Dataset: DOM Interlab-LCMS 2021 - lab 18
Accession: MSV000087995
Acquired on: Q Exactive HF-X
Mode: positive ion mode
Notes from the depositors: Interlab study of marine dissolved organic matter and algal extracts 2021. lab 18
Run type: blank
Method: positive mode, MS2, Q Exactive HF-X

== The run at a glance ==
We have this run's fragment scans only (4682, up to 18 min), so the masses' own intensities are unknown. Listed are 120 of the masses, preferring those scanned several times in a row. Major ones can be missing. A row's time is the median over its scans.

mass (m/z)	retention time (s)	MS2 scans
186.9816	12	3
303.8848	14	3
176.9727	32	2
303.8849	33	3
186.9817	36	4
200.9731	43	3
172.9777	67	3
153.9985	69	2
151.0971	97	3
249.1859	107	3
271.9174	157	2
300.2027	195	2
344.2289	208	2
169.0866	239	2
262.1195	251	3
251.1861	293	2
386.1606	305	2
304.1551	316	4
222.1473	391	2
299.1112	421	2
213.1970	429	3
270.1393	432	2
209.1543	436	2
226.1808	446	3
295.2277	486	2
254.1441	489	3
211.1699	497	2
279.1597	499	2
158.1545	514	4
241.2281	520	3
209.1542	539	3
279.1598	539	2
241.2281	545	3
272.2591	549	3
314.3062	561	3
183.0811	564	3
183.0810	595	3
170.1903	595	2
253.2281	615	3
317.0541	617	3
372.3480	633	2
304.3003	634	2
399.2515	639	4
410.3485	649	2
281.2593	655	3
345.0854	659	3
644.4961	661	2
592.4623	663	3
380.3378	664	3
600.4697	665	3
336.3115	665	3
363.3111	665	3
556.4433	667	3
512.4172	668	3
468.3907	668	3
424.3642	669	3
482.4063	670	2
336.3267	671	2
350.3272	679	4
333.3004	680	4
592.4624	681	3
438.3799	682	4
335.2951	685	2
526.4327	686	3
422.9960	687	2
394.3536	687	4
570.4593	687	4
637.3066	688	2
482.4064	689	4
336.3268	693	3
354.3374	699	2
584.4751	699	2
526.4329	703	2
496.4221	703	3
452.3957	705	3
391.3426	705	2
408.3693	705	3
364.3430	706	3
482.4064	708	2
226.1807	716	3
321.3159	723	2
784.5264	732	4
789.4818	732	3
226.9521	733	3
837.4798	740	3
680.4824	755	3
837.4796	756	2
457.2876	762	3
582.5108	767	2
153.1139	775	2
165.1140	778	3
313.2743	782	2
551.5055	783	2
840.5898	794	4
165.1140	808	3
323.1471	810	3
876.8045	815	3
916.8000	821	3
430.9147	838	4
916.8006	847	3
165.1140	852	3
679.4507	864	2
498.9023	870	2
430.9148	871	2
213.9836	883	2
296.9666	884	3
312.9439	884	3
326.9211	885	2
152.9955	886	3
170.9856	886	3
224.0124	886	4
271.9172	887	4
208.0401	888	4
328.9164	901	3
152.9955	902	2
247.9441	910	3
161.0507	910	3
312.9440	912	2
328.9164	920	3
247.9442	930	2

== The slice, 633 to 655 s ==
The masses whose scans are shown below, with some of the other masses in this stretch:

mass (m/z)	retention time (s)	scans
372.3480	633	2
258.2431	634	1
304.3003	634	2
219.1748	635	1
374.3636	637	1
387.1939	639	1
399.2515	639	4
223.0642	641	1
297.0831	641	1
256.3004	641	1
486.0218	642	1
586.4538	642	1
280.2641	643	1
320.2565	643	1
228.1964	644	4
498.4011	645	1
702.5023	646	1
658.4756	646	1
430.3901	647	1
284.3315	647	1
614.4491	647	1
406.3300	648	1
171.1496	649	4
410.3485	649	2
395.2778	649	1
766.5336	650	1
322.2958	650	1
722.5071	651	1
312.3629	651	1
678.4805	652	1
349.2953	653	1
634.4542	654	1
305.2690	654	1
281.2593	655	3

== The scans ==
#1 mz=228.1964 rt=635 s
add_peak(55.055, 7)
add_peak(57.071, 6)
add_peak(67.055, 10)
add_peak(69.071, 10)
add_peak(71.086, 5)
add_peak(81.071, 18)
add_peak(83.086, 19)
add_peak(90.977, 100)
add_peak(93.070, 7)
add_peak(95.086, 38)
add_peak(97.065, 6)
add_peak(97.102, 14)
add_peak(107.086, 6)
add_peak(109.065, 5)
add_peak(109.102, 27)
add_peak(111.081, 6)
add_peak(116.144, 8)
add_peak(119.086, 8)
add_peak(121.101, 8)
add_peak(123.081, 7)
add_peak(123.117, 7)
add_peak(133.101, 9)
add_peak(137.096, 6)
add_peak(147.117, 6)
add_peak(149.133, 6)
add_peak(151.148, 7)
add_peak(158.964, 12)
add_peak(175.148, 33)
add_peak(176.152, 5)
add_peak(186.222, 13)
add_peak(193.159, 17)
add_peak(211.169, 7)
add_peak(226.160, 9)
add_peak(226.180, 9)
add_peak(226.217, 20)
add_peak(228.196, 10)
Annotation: Composition C13H26NO2+; not identified further. Estimated probability 0.99.
Peak formulas, by exact mass:
  55.055 C4H7+
  57.071 C4H9+
  67.055 C5H7+
  69.071 C5H9+
  71.086 C5H11+
  81.071 C6H9+
  83.086 C6H11+
  93.070 C7H9+
  95.086 C7H11+
  97.065 C6H9O+
  97.102 C7H13+
  107.086 C8H11+
  109.065 C7H9O+
  109.102 C8H13+
  111.081 C7H11O+
  116.144 C7H18N+
  119.086 C9H11+
  121.101 C9H13+
  123.081 C8H11O+
  123.117 C9H15+
  133.101 C10H13+
  147.117 C11H15+
  149.133 C11H17+
  151.148 C11H19+ (loss of C2H7NO2)
  175.148 C13H19+ (loss of 2 H2O + NH3)
  193.159 C13H21O+ (loss of H2O + NH3)
  211.169 C13H23O2+ (loss of NH3)
  228.196 C13H26NO2+ precursor

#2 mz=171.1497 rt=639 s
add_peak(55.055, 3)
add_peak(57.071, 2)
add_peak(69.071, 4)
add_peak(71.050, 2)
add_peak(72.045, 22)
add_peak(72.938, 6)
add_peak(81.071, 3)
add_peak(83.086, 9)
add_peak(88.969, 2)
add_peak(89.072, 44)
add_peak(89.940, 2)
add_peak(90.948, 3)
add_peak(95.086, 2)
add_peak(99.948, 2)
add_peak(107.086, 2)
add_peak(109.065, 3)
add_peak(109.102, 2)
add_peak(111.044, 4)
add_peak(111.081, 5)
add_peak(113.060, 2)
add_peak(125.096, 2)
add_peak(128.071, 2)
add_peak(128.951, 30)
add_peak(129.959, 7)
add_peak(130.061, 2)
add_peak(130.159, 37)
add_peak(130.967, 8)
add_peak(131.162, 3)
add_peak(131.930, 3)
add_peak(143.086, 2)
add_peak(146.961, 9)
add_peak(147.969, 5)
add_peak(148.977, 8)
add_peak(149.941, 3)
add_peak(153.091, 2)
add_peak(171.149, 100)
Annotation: Likely formula C9H18N2O ([M+H]+, ion C9H19N2O+).

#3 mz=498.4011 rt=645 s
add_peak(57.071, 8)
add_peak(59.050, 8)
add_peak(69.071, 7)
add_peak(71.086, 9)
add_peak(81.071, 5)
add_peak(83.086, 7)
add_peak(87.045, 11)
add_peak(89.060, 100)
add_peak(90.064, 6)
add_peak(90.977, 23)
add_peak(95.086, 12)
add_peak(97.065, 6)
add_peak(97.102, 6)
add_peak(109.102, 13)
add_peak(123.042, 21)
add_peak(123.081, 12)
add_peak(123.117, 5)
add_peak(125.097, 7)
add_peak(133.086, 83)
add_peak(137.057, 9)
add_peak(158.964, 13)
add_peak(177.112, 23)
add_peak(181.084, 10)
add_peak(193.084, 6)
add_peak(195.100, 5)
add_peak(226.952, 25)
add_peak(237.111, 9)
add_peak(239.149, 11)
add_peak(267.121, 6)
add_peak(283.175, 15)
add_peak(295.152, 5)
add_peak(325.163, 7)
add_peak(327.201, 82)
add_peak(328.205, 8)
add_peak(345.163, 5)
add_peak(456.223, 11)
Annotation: Likely formula C25H52O8 ([M+NH4]+, ion C25H56NO8+). Estimated probability 0.88.
Ranked candidates for C25H52O8 [M+NH4]+:
  CCCCCCCCCCCOCCOCCOCCOCCOCCOCCOCCO, p=10%
  CCCCCCCCCC(C)OCCOCCOCCOCCOCCOCCOCCO (in silico), p=3%
  not listed, p=87%
Peak formulas, by exact mass:
  57.071 C4H9+
  59.050 C3H7O+
  69.071 C5H9+
  71.086 C5H11+
  81.071 C6H9+
  83.086 C6H11+
  87.045 C4H7O2+
  89.060 C4H9O2+
  95.086 C7H11+
  97.065 C6H9O+
  97.102 C7H13+
  109.102 C8H13+
  123.081 C8H11O+
  123.117 C9H15+
  125.097 C8H13O+
  133.086 C6H13O3+
  177.112 C8H17O4+
  239.149 C10H23O6+
  283.175 C12H27O7+
  327.201 C14H31O8+

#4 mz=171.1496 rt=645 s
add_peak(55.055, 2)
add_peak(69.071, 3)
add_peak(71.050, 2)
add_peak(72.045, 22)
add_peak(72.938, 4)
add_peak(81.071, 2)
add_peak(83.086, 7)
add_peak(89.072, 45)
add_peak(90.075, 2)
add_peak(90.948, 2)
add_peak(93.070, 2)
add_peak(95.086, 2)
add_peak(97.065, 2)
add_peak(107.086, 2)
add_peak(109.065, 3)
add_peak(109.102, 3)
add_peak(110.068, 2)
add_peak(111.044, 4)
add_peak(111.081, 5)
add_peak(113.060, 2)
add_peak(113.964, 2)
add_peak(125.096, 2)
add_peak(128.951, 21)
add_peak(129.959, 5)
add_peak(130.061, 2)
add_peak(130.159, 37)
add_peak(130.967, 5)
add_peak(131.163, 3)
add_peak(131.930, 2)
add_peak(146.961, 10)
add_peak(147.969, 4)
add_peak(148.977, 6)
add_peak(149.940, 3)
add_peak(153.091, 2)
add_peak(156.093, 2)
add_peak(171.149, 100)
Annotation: Likely formula C9H18N2O ([M+H]+, ion C9H19N2O+).

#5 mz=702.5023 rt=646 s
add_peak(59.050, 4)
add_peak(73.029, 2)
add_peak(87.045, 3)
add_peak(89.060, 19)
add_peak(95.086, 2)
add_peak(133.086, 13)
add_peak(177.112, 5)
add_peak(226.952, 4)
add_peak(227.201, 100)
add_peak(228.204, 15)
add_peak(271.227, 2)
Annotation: Likely CCCCCCCCCCCC(=O)OCCOCCOCCOCCOCCOCCOCCOCCOCCOCCOCCO or a close isomer (C34H68O13, [M+NH4]+). Estimated probability 0.74.
Peak formulas, by exact mass:
  59.050 C3H7O+
  89.060 C4H9O2+
  133.086 C6H13O3+
  177.112 C8H17O4+
  227.201 C14H27O2+

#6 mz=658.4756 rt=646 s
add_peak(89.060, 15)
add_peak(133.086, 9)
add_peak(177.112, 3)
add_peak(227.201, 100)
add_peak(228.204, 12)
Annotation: [M+NH4]+ of C32H64O12; a weak lead is CCCCCCCCCCCC(=O)OCCOCCOCCOCCOCCOCCOCCOCCOCCOCCO or something close to it. Estimated probability 0.69.
Peak formulas, by exact mass:
  89.060 C4H9O2+
  133.086 C6H13O3+
  227.201 C14H27O2+

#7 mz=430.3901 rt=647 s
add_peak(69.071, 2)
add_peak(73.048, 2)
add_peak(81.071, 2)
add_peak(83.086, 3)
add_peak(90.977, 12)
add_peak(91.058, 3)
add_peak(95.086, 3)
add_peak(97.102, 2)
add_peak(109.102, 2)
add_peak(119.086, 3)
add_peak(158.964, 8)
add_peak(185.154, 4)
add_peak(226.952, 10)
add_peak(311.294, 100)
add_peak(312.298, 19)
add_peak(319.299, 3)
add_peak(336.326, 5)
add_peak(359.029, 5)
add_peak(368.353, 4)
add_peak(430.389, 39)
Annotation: Composition C25H52NO4+; not identified further.

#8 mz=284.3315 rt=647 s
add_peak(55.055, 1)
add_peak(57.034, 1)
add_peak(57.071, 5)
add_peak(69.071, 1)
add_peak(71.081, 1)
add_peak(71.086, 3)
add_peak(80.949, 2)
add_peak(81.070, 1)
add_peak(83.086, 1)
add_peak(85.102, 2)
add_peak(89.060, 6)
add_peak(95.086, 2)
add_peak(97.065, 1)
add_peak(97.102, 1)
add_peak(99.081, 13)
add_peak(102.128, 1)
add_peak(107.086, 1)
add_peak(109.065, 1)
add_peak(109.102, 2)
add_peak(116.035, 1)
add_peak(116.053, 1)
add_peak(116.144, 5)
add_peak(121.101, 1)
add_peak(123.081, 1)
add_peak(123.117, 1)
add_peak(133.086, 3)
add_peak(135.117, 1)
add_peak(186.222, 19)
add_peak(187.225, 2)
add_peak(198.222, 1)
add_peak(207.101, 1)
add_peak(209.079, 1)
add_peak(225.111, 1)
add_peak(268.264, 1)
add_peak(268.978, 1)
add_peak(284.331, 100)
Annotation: Ion formula probably C19H42N+. Estimated probability 0.76.
Peak formulas, by exact mass:
  55.055 C4H7+
  57.071 C4H9+
  69.071 C5H9+
  71.086 C5H11+
  83.086 C6H11+
  85.102 C6H13+
  97.102 C7H13+
  102.128 C6H16N+
  116.144 C7H18N+
  186.222 C12H28N+ (loss of C7H14)
  198.222 C13H28N+ (loss of C6H14)
  284.331 C19H42N+ precursor

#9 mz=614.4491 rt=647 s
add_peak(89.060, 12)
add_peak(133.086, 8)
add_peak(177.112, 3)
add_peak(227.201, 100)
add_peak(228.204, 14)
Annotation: [M+NH4]+ of C30H60O11; a weak lead is CCCCCCCCCCCC(=O)OCCOCCOCCOCCOCCOCCOCCOCCOCCO or something close to it. Estimated probability 0.61.
Peak formulas, by exact mass:
  89.060 C4H9O2+
  133.086 C6H13O3+
  227.201 C14H27O2+

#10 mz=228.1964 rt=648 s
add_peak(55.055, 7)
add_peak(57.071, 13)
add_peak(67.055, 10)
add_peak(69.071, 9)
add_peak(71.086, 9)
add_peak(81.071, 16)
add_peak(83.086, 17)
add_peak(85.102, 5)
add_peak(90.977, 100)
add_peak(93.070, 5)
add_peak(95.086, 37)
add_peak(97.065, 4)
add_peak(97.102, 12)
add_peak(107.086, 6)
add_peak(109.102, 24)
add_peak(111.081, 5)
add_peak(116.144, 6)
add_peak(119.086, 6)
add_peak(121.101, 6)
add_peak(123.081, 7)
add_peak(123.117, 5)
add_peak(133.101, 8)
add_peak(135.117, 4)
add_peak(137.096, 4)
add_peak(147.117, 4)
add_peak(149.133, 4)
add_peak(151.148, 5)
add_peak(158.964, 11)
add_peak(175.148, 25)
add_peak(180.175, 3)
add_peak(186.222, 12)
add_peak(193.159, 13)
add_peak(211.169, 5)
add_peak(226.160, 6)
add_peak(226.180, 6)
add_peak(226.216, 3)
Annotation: Composition C13H26NO2+; not identified further. Estimated probability 0.99.
Peak formulas, by exact mass:
  55.055 C4H7+
  57.071 C4H9+
  67.055 C5H7+
  69.071 C5H9+
  71.086 C5H11+
  81.071 C6H9+
  83.086 C6H11+
  85.102 C6H13+
  93.070 C7H9+
  95.086 C7H11+
  97.065 C6H9O+
  97.102 C7H13+
  107.086 C8H11+
  109.102 C8H13+
  111.081 C7H11O+
  116.144 C7H18N+
  119.086 C9H11+
  121.101 C9H13+
  123.081 C8H11O+
  123.117 C9H15+
  133.101 C10H13+
  147.117 C11H15+
  151.148 C11H19+ (loss of C2H7NO2)
  175.148 C13H19+ (loss of 2 H2O + NH3)
  193.159 C13H21O+ (loss of H2O + NH3)
  211.169 C13H23O2+ (loss of NH3)

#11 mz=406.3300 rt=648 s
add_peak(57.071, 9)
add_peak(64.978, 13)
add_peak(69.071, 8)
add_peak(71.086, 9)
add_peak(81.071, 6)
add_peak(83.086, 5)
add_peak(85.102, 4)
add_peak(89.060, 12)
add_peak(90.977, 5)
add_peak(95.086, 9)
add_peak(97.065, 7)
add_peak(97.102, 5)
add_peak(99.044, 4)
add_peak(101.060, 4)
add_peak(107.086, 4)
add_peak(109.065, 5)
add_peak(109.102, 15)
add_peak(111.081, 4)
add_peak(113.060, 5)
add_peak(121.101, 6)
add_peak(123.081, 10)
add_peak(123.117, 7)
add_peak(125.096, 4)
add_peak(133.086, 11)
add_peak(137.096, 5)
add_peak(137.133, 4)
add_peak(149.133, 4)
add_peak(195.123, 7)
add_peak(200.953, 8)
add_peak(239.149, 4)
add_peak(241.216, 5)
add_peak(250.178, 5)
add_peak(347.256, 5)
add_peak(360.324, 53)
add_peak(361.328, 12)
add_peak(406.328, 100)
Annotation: Composition C23H45NNaO3+; not identified further. Another ion of the same compound would help confirm this. Estimated probability 0.93.
Peak formulas, by exact mass:
  57.071 C4H9+
  69.071 C5H9+
  71.086 C5H11+
  81.071 C6H9+
  83.086 C6H11+
  85.102 C6H13+
  95.086 C7H11+
  97.065 C6H9O+
  97.102 C7H13+
  99.044 C5H7O2+
  101.060 C5H9O2+
  107.086 C8H11+
  109.065 C7H9O+
  109.102 C8H13+
  111.081 C7H11O+
  113.060 C6H9O2+
  121.101 C9H13+
  123.081 C8H11O+
  123.117 C9H15+
  125.096 C8H13O+
  137.096 C9H13O+
  137.133 C10H17+
  149.133 C11H17+
  241.216 C15H29O2+
  250.178 C13H25NNaO2+
  347.256 C20H36NaO3+ (loss of C3H9N)
  360.324 C22H43NNaO+ (loss of CH2O2)
  406.328 C23H45NNaO3+ precursor

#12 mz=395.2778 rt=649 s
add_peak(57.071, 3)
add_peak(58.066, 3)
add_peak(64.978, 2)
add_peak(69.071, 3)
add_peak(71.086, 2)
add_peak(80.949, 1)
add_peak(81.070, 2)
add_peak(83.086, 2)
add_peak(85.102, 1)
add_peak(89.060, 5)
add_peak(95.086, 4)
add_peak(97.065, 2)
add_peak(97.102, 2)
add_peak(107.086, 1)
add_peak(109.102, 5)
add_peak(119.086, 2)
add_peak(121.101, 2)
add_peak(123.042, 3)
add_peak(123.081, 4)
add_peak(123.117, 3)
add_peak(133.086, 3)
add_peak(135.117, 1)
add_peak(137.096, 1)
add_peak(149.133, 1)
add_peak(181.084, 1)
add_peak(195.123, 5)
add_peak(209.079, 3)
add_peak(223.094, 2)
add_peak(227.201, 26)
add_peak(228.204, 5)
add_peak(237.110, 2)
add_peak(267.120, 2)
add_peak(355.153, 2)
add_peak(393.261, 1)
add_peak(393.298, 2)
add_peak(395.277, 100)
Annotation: Fragments with one fitting formula: 149.133 C11H17+, 135.117 C10H15+, 133.086 C6H13O3+, 123.117 C9H15+, 123.081 C8H11O+, 121.101 C9H13+, 119.086 C9H11+, 109.102 C8H13+, 97.102 C7H13+, 97.065 C6H9O+, 95.086 C7H11+, 89.060 C4H9O2+, 85.102 C6H13+, 83.086 C6H11+, 81.070 C6H9+, 71.086 C5H11+, 69.071 C5H9+, 58.066 C3H8N+, 57.071 C4H9+.

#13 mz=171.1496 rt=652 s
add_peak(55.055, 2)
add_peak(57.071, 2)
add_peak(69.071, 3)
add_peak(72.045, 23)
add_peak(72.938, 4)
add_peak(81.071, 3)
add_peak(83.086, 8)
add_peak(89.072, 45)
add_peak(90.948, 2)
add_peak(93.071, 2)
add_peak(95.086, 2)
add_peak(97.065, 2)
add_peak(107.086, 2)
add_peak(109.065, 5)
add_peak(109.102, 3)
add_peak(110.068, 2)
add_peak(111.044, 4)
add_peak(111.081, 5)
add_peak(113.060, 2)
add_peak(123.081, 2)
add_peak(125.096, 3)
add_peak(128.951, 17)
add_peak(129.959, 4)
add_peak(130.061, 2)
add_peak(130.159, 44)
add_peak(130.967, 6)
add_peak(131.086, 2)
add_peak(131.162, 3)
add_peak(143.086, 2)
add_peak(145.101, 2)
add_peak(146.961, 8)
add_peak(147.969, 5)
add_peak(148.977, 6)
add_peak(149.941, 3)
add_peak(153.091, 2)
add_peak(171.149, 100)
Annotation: Likely formula C9H18N2O ([M+H]+, ion C9H19N2O+).

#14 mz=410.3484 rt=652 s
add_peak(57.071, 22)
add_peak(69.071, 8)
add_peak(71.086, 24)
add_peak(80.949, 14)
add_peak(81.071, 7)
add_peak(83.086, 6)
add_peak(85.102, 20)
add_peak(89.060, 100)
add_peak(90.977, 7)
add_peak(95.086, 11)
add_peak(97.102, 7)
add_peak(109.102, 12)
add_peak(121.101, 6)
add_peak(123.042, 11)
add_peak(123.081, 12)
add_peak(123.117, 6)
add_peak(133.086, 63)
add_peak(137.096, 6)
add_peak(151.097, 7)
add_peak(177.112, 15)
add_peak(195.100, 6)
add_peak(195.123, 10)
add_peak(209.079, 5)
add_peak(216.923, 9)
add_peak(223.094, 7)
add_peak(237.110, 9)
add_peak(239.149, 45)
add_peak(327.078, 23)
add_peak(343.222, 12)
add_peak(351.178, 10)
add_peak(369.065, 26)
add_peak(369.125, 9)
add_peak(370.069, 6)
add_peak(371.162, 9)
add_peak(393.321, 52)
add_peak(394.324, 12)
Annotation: Likely formula C21H44O6 ([M+NH4]+, ion C21H48NO6+). Estimated probability 0.90.
Ranked candidates for C21H44O6 [M+NH4]+:
  2-[2-[2-[2-(2-undecoxyethoxy)ethoxy]ethoxy]ethoxy]ethanol, CCCCCCCCCCCOCCOCCOCCOCCOCCO, p=21%
  CCCCCCCCCC(C)OCCOCCOCCOCCOCCO, p=13%
  not listed, p=66%
Peak formulas, by exact mass:
  57.071 C4H9+
  69.071 C5H9+
  71.086 C5H11+
  81.071 C6H9+
  83.086 C6H11+
  85.102 C6H13+
  95.086 C7H11+
  97.102 C7H13+
  109.102 C8H13+
  121.101 C9H13+
  123.081 C8H11O+
  123.117 C9H15+
  137.096 C9H13O+
  151.097 C6H15O4+
  195.123 C8H19O5+
  239.149 C10H23O6+
  393.321 C21H45O6+ (loss of NH3)

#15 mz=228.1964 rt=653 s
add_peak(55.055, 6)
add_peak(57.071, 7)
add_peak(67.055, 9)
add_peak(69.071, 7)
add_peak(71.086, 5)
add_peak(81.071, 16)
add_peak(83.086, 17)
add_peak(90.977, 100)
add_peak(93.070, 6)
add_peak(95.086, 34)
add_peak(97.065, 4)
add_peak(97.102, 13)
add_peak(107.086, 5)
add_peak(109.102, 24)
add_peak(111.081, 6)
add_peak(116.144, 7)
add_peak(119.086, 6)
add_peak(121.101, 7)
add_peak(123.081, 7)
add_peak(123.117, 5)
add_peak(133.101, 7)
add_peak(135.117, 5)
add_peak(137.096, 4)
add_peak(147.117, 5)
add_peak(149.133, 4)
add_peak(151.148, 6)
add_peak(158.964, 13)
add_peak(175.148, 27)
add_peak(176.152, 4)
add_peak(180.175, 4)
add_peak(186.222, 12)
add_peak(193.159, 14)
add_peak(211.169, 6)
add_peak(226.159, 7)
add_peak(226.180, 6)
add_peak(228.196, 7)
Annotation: Composition C13H26NO2+; not identified further. Estimated probability 0.99.
Peak formulas, by exact mass:
  55.055 C4H7+
  57.071 C4H9+
  67.055 C5H7+
  69.071 C5H9+
  71.086 C5H11+
  81.071 C6H9+
  83.086 C6H11+
  93.070 C7H9+
  95.086 C7H11+
  97.065 C6H9O+
  97.102 C7H13+
  107.086 C8H11+
  109.102 C8H13+
  111.081 C7H11O+
  116.144 C7H18N+
  119.086 C9H11+
  121.101 C9H13+
  123.081 C8H11O+
  123.117 C9H15+
  133.101 C10H13+
  135.117 C10H15+
  147.117 C11H15+
  151.148 C11H19+ (loss of C2H7NO2)
  175.148 C13H19+ (loss of 2 H2O + NH3)
  193.159 C13H21O+ (loss of H2O + NH3)
  211.169 C13H23O2+ (loss of NH3)
  228.196 C13H26NO2+ precursor

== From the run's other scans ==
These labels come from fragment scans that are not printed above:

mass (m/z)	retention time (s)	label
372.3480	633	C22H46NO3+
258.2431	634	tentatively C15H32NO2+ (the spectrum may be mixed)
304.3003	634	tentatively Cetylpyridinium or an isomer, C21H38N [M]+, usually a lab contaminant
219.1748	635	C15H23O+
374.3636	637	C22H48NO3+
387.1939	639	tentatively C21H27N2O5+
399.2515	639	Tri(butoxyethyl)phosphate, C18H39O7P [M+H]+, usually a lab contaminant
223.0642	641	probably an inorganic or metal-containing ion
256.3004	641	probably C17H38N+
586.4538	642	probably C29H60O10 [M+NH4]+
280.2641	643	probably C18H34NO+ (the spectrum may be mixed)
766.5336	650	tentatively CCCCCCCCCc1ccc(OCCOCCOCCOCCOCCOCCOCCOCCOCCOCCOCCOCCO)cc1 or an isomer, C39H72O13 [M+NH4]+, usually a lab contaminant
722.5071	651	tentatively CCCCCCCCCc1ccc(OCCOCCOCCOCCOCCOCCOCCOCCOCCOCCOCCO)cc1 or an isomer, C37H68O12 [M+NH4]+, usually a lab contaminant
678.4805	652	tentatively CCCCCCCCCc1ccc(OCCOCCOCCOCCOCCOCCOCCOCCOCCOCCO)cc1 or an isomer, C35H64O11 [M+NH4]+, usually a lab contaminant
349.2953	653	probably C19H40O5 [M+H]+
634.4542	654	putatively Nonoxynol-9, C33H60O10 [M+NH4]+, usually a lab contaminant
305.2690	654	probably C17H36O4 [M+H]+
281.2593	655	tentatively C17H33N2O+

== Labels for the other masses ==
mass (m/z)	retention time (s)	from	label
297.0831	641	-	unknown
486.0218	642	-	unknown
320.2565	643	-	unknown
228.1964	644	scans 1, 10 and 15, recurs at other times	C13H26NO2+ (perhaps background, or a peak's tail)
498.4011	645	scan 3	probably C25H52O8 [M+NH4]+, in a PEG-type series, so probably a contaminant
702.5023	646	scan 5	likely CCCCCCCCCCCC(=O)OCCOCCOCCOCCOCCOCCOCCOCCOCCOCCOCCO or an isomer, C34H68O13 [M+NH4]+, usually a lab contaminant
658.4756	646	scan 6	tentatively CCCCCCCCCCCC(=O)OCCOCCOCCOCCOCCOCCOCCOCCOCCOCCO or an isomer, C32H64O12 [M+NH4]+, usually a lab contaminant
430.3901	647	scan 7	probably C25H52NO4+
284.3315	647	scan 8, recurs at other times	tentatively C19H42N+ (perhaps background, or a peak's tail)
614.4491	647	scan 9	tentatively CCCCCCCCCCCC(=O)OCCOCCOCCOCCOCCOCCOCCOCCOCCO or an isomer, C30H60O11 [M+NH4]+, usually a lab contaminant
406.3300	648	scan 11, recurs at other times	probably C23H45NNaO3+ (perhaps background, or a peak's tail)
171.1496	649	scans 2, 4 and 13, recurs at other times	probably C9H18N2O [M+H]+ (perhaps background, or a peak's tail)
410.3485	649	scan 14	probably C21H44O6 [M+NH4]+, in a PEG-type series, so probably a contaminant
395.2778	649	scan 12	unknown
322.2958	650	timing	probably [M+NH4]+ of the molecule that gives 305.2690 (C17H36O4)
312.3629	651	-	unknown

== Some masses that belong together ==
- At 654 s, 2 masses probably come from one molecule, C17H36O4: 305.2690 [M+H]+ and 322.2958 [M+NH4]+.